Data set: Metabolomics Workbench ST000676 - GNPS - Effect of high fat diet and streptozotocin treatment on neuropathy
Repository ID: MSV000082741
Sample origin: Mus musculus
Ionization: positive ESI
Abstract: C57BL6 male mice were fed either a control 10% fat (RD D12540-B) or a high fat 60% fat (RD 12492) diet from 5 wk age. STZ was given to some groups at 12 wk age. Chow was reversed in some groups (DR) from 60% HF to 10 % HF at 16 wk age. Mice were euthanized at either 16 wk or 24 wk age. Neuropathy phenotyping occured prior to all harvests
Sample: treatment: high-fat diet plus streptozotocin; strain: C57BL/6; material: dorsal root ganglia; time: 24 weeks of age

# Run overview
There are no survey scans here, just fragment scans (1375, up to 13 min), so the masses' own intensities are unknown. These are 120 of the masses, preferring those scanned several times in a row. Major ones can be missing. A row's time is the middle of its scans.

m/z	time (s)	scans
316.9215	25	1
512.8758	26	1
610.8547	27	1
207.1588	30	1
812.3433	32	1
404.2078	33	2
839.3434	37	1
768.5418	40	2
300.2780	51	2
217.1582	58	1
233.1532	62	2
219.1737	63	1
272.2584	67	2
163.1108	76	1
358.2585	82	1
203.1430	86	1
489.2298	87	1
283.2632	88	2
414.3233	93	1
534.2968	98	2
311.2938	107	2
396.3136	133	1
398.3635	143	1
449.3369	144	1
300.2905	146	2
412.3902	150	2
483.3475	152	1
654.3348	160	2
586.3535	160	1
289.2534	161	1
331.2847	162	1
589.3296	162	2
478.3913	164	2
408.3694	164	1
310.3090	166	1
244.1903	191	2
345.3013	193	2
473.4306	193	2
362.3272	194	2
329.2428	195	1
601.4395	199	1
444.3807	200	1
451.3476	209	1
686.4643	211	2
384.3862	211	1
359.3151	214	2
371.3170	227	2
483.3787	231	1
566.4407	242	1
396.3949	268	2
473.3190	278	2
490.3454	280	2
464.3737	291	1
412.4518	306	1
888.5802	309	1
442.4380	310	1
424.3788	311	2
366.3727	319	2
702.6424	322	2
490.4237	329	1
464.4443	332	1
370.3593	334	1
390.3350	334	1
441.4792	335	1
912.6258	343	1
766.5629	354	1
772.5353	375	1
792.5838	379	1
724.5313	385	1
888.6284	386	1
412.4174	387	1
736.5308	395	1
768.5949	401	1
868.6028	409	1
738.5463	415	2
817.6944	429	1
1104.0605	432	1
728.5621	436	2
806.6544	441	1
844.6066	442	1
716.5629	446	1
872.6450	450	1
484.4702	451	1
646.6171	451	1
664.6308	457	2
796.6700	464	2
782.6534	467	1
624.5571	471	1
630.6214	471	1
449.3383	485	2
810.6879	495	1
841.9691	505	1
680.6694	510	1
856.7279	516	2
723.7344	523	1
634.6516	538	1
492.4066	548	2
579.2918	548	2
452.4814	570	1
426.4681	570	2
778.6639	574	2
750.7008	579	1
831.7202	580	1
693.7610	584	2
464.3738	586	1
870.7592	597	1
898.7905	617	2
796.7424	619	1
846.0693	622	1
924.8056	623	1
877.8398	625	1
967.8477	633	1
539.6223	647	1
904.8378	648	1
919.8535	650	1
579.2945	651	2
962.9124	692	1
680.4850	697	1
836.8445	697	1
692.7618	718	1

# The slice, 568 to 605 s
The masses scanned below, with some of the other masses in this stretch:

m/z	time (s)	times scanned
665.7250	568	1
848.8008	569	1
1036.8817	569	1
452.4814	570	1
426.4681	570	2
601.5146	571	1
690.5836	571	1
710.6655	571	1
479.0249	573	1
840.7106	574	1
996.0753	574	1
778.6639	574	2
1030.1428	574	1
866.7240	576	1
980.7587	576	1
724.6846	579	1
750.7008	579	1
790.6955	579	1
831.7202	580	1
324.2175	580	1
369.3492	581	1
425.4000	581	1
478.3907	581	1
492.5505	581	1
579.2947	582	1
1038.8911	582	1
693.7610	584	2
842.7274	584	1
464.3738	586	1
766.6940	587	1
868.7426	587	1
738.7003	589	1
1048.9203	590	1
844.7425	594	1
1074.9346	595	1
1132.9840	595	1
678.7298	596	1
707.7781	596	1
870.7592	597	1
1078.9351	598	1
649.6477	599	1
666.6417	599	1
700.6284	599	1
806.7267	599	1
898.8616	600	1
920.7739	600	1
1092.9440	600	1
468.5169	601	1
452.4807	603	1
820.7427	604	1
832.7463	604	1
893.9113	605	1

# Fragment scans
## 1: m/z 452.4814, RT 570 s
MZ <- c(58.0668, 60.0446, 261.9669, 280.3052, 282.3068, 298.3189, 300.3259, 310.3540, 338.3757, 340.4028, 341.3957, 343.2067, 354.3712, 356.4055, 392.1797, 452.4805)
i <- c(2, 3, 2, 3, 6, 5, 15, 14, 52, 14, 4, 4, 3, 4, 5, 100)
Ranked ion formulas (unconfirmed): C30H62NO+, score 0.33. Small ions: 60.0446 C2H6NO+.

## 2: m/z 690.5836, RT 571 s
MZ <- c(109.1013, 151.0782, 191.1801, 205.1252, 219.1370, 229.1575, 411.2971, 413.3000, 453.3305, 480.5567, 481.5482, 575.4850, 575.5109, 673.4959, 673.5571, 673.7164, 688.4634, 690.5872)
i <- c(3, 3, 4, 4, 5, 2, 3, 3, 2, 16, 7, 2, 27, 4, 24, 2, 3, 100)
Precursor loses NH3 to 673.5571. Small ions: 109.1013 C8H13+.

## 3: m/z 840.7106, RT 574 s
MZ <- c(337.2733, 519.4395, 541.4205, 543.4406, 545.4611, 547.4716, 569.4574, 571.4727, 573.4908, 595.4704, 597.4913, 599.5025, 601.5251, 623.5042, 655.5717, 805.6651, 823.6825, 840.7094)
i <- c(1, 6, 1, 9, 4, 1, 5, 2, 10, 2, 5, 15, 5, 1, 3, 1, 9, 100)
Assigned product ions: 823.6825 C53H91O6+, 599.5025 C39H67O4+, 573.4908 C37H65O4+, 543.4406 C35H59O4+. Composition C53H94NO6+; not identified further. Confidence 0.95. Likely class: Glycerolipids.

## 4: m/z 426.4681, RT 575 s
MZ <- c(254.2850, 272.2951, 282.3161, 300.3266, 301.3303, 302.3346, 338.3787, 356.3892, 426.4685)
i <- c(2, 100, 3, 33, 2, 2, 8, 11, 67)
Assigned product ions: 356.3892 C23H50NO+, 338.3787 C23H48N+, 300.3266 C19H42NO+, 272.2951 C17H38NO+. C28H60NO+; most likely C28H59NO as [M+H]+. No structure assigned. Confidence 0.71.

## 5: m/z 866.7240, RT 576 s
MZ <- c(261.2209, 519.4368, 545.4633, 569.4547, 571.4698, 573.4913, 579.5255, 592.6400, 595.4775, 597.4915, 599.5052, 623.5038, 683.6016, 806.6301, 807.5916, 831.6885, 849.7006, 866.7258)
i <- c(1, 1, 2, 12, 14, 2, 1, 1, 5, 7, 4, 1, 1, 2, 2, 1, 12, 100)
Fragment formulas: 849.7006 C55H93O6+, 683.6016 C45H79O4+, 599.5052 C39H67O4+, 597.4915 C39H65O4+, 571.4698 C37H63O4+, 569.4547 C37H61O4+. Composition C55H96NO6+; not identified further. Confidence 0.99.

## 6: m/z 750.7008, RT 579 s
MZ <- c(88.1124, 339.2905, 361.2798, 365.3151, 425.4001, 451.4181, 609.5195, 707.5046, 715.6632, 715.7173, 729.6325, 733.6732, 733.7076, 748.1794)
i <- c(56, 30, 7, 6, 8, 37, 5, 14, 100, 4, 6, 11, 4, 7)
Fragment formulas: 733.6732 C47H89O5+, 715.6632 C47H87O4+, 451.4181 C29H55O3+, 339.2905 C21H39O3+. Composition C47H92NO5+; not identified further. Confidence 1.00. Likely class: Glycerolipids.

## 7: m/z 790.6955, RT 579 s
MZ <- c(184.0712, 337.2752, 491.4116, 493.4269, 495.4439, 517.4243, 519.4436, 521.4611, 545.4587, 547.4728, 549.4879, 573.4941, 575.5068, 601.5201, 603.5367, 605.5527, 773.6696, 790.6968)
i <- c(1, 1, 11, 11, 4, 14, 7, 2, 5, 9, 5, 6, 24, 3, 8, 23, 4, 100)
Assigned product ions: 605.5527 C39H73O4+, 575.5068 C37H67O4+, 517.4243 C33H57O4+. Composition C49H92NO6+; not identified further. Confidence 1.00.

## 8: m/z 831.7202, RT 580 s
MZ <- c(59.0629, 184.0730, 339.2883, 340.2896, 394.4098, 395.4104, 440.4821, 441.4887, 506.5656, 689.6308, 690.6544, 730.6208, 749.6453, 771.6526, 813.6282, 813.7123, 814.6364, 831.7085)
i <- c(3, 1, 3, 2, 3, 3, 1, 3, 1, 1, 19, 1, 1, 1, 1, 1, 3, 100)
Composition C51H95N2O6+; not identified further. This ion alone may not settle the call. Confidence 0.93.

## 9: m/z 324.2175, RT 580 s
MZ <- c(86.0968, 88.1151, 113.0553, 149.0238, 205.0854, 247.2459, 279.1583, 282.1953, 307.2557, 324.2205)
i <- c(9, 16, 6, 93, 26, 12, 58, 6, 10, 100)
Best ion formula, uncertain: C18H30NO4+. A better scan would help confirm this. Confidence 0.88.

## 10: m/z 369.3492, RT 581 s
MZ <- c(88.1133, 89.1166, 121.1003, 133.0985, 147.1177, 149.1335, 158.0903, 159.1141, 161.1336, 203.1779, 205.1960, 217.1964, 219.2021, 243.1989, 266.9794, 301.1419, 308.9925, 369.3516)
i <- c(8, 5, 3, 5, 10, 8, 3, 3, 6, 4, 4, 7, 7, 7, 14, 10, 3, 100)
Small ions: 161.1336 C12H17+, 149.1335 C11H17+, 147.1177 C11H15+, 88.1133 C5H14N+.

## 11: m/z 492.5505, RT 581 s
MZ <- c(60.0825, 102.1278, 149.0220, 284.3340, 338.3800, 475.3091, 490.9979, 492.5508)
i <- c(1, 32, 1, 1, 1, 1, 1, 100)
Best ion formula, uncertain: C34H70N+. A better scan would help confirm this. Confidence 0.89.

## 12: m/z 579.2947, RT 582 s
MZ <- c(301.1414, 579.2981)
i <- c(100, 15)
Composition C32H44NaO8+; not identified further. A better scan would help confirm this. Confidence 0.93.

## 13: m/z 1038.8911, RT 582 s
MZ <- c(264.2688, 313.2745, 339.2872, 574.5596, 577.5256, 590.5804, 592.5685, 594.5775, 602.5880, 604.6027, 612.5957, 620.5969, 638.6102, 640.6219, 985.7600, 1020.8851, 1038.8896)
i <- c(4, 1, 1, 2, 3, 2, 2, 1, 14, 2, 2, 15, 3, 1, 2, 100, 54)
Assigned product ions: 1020.8851 C62H118NO9+, 620.5969 C40H78NO3+, 602.5880 C40H76NO2+. C62H120NO10+; most likely C62H119NO10 as [M+H]+. No structure assigned. Confidence 0.98.

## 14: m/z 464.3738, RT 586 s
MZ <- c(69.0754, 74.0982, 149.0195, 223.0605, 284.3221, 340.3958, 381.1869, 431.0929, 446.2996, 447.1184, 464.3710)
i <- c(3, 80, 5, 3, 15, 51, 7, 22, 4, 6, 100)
Best ion formula, uncertain: C28H50NO4+. A better scan would help confirm this.

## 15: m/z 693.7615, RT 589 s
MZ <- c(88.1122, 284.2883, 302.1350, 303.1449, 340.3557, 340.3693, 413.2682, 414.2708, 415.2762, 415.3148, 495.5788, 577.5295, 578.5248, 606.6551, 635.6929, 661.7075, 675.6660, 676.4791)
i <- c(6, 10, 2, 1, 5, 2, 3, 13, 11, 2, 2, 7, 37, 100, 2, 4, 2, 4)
Likely inorganic or metal-containing ion. A better scan would help confirm this. Confidence 0.65.

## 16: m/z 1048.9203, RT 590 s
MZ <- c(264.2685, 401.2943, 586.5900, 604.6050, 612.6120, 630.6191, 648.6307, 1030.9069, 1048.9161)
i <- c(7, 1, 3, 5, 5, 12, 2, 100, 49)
Fragment formulas: 1030.9069 C64H120NO8+, 630.6191 C42H80NO2+, 604.6050 C40H78NO2+, 264.2685 C18H34N+. Best ion formula, uncertain: C64H122NO9+. Confidence 0.89.

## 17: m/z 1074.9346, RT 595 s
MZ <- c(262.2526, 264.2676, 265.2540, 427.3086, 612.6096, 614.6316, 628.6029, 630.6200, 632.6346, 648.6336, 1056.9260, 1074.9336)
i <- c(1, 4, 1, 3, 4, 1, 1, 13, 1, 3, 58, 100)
Peaks explained: 648.6336 C42H82NO3+, 630.6200 C42H80NO2+, 612.6096 C42H78NO+, 264.2676 C18H34N+. C66H124NO9+; most likely C66H123NO9 as [M+H]+. No structure assigned.

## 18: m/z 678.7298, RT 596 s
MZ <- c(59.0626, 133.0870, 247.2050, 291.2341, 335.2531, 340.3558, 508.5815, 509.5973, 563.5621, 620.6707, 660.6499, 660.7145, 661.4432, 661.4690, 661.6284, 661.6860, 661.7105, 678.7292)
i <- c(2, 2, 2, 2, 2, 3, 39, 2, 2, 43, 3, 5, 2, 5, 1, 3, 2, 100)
Likely inorganic or metal-containing ion. Confidence 0.80.

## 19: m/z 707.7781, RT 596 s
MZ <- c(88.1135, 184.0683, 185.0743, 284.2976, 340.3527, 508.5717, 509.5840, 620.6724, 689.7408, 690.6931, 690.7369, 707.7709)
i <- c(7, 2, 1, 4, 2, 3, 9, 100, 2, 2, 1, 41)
Ranked ion formulas (unconfirmed): C47H99N2O+, score 0.14.

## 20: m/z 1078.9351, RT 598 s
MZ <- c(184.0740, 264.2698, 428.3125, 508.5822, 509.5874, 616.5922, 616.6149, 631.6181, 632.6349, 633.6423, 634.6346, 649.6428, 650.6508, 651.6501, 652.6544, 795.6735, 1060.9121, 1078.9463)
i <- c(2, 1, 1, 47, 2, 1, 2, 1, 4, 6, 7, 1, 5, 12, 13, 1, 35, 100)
C65H124NO10+; most likely C65H123NO10 as [M+H]+. No structure assigned. A better scan would help confirm this. Confidence 0.84.
Chance of each structure for C65H123NO10 [M+H]+:
- CCCCCCC=CCCCCCCCCCC(=O)OC1C(OCC(NC(=O)C(O)CCCCCCCCCCCCCCCCCCCCCC)C(O)C=CCCCCCCCCCCCC)OC(CO)C(O)C1O: 18%
- other: 82%

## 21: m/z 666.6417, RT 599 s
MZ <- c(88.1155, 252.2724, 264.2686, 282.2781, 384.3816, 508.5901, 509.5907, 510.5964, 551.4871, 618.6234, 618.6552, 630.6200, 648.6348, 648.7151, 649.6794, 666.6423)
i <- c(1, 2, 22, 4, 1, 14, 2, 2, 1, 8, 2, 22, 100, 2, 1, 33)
Best ion formula, uncertain: C42H84NO4+. This ion alone may not settle the call.

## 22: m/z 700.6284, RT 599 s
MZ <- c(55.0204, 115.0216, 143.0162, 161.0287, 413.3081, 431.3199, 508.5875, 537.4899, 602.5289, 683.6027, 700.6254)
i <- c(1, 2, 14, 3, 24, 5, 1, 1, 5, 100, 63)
Assigned product ions: 683.6027 C42H83O4S+, 143.0162 C6H7O2S+. [M+NH4]+ of C42H82O4S; a weak lead is octadecyl 3-(3-octadecoxy-3-oxopropyl)sulfanylpropanoate, CCCCCCCCCCCCCCCCCCOC(=O)CCSCCC(=O)OCCCCCCCCCCCCCCCCCC or something close to it. Confidence 0.52.

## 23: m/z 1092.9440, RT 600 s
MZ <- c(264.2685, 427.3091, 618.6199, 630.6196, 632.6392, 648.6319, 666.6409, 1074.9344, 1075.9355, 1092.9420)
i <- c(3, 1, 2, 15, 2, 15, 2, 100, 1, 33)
Peaks explained: 1074.9344 C66H124NO9+, 630.6196 C42H80NO2+. C66H126NO10+; most likely C66H125NO10 as [M+H]+. No structure assigned. Confidence 0.99.
Chance of each structure for C66H125NO10 [M+H]+:
- CCCCCCC=CCCCCCCCCCC(=O)OC1C(OCC(NC(=O)C(O)CCCCCCCCCCCCCCCCCCCCCC)C(O)C=CCCCCCCCCCCCCC)OC(CO)C(O)C1O: 15%
- other: 85%

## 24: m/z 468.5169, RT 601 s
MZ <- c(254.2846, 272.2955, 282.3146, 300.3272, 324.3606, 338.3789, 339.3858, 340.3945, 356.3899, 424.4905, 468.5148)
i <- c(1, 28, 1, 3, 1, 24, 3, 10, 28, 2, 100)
C31H66NO+; most likely C31H66NO as [M]+. No structure assigned. Confidence 0.74.

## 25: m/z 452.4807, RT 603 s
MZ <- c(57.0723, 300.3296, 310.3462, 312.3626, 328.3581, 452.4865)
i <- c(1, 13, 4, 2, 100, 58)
Best ion formula, uncertain: C30H62NO+. A better scan would help confirm this. Confidence 0.83.

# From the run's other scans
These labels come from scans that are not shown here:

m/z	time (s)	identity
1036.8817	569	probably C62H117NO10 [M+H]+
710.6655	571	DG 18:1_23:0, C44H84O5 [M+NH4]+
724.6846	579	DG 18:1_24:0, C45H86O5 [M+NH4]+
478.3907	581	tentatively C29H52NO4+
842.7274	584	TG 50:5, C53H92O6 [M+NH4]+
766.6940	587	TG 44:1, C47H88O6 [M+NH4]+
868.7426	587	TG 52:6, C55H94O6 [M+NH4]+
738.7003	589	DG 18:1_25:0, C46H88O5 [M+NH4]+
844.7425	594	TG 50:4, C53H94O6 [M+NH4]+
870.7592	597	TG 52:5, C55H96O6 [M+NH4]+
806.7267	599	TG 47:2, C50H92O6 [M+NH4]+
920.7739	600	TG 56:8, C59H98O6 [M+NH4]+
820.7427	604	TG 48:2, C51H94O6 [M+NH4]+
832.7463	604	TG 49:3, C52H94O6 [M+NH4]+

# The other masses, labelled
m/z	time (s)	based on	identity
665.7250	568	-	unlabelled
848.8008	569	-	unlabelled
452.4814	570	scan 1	unlabelled
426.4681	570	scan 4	probably C28H59NO [M+H]+
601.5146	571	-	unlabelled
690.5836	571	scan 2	unlabelled
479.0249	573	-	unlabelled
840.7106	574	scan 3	C53H94NO6+
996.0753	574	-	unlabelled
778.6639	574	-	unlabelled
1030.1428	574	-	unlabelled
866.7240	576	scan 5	C55H96NO6+
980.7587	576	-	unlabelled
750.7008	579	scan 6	C47H92NO5+
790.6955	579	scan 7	C49H92NO6+
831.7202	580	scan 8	probably C51H95N2O6+
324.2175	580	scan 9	tentatively C18H30NO4+
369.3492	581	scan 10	unlabelled
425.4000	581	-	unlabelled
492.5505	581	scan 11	tentatively C34H70N+
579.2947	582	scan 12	probably C32H44NaO8+
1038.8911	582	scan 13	probably C62H119NO10 [M+H]+
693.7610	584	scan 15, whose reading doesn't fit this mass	unlabelled
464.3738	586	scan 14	tentatively C28H50NO4+
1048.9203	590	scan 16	tentatively C64H122NO9+
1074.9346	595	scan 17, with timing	probably [M+H-H2O]+ of the molecule that gives 1092.9440 (C66H125NO10)
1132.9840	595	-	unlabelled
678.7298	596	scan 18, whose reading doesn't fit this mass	unlabelled
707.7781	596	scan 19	unlabelled
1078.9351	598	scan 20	probably C65H123NO10 [M+H]+
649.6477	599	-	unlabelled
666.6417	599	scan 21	tentatively C42H84NO4+
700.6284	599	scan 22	tentatively octadecyl 3-(3-octadecoxy-3-oxopropyl)sulfanylpropanoate or an isomer, C42H82O4S [M+NH4]+, usually a lab contaminant
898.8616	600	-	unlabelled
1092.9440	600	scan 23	probably C66H125NO10 [M+H]+
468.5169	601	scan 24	probably C31H66NO [M]+
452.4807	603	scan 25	tentatively C30H62NO+
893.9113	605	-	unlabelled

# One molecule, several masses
- At 600 s, 2 masses probably come from one molecule, C66H125NO10: 1092.9440 [M+H]+ and 1074.9346 [M+H-H2O]+.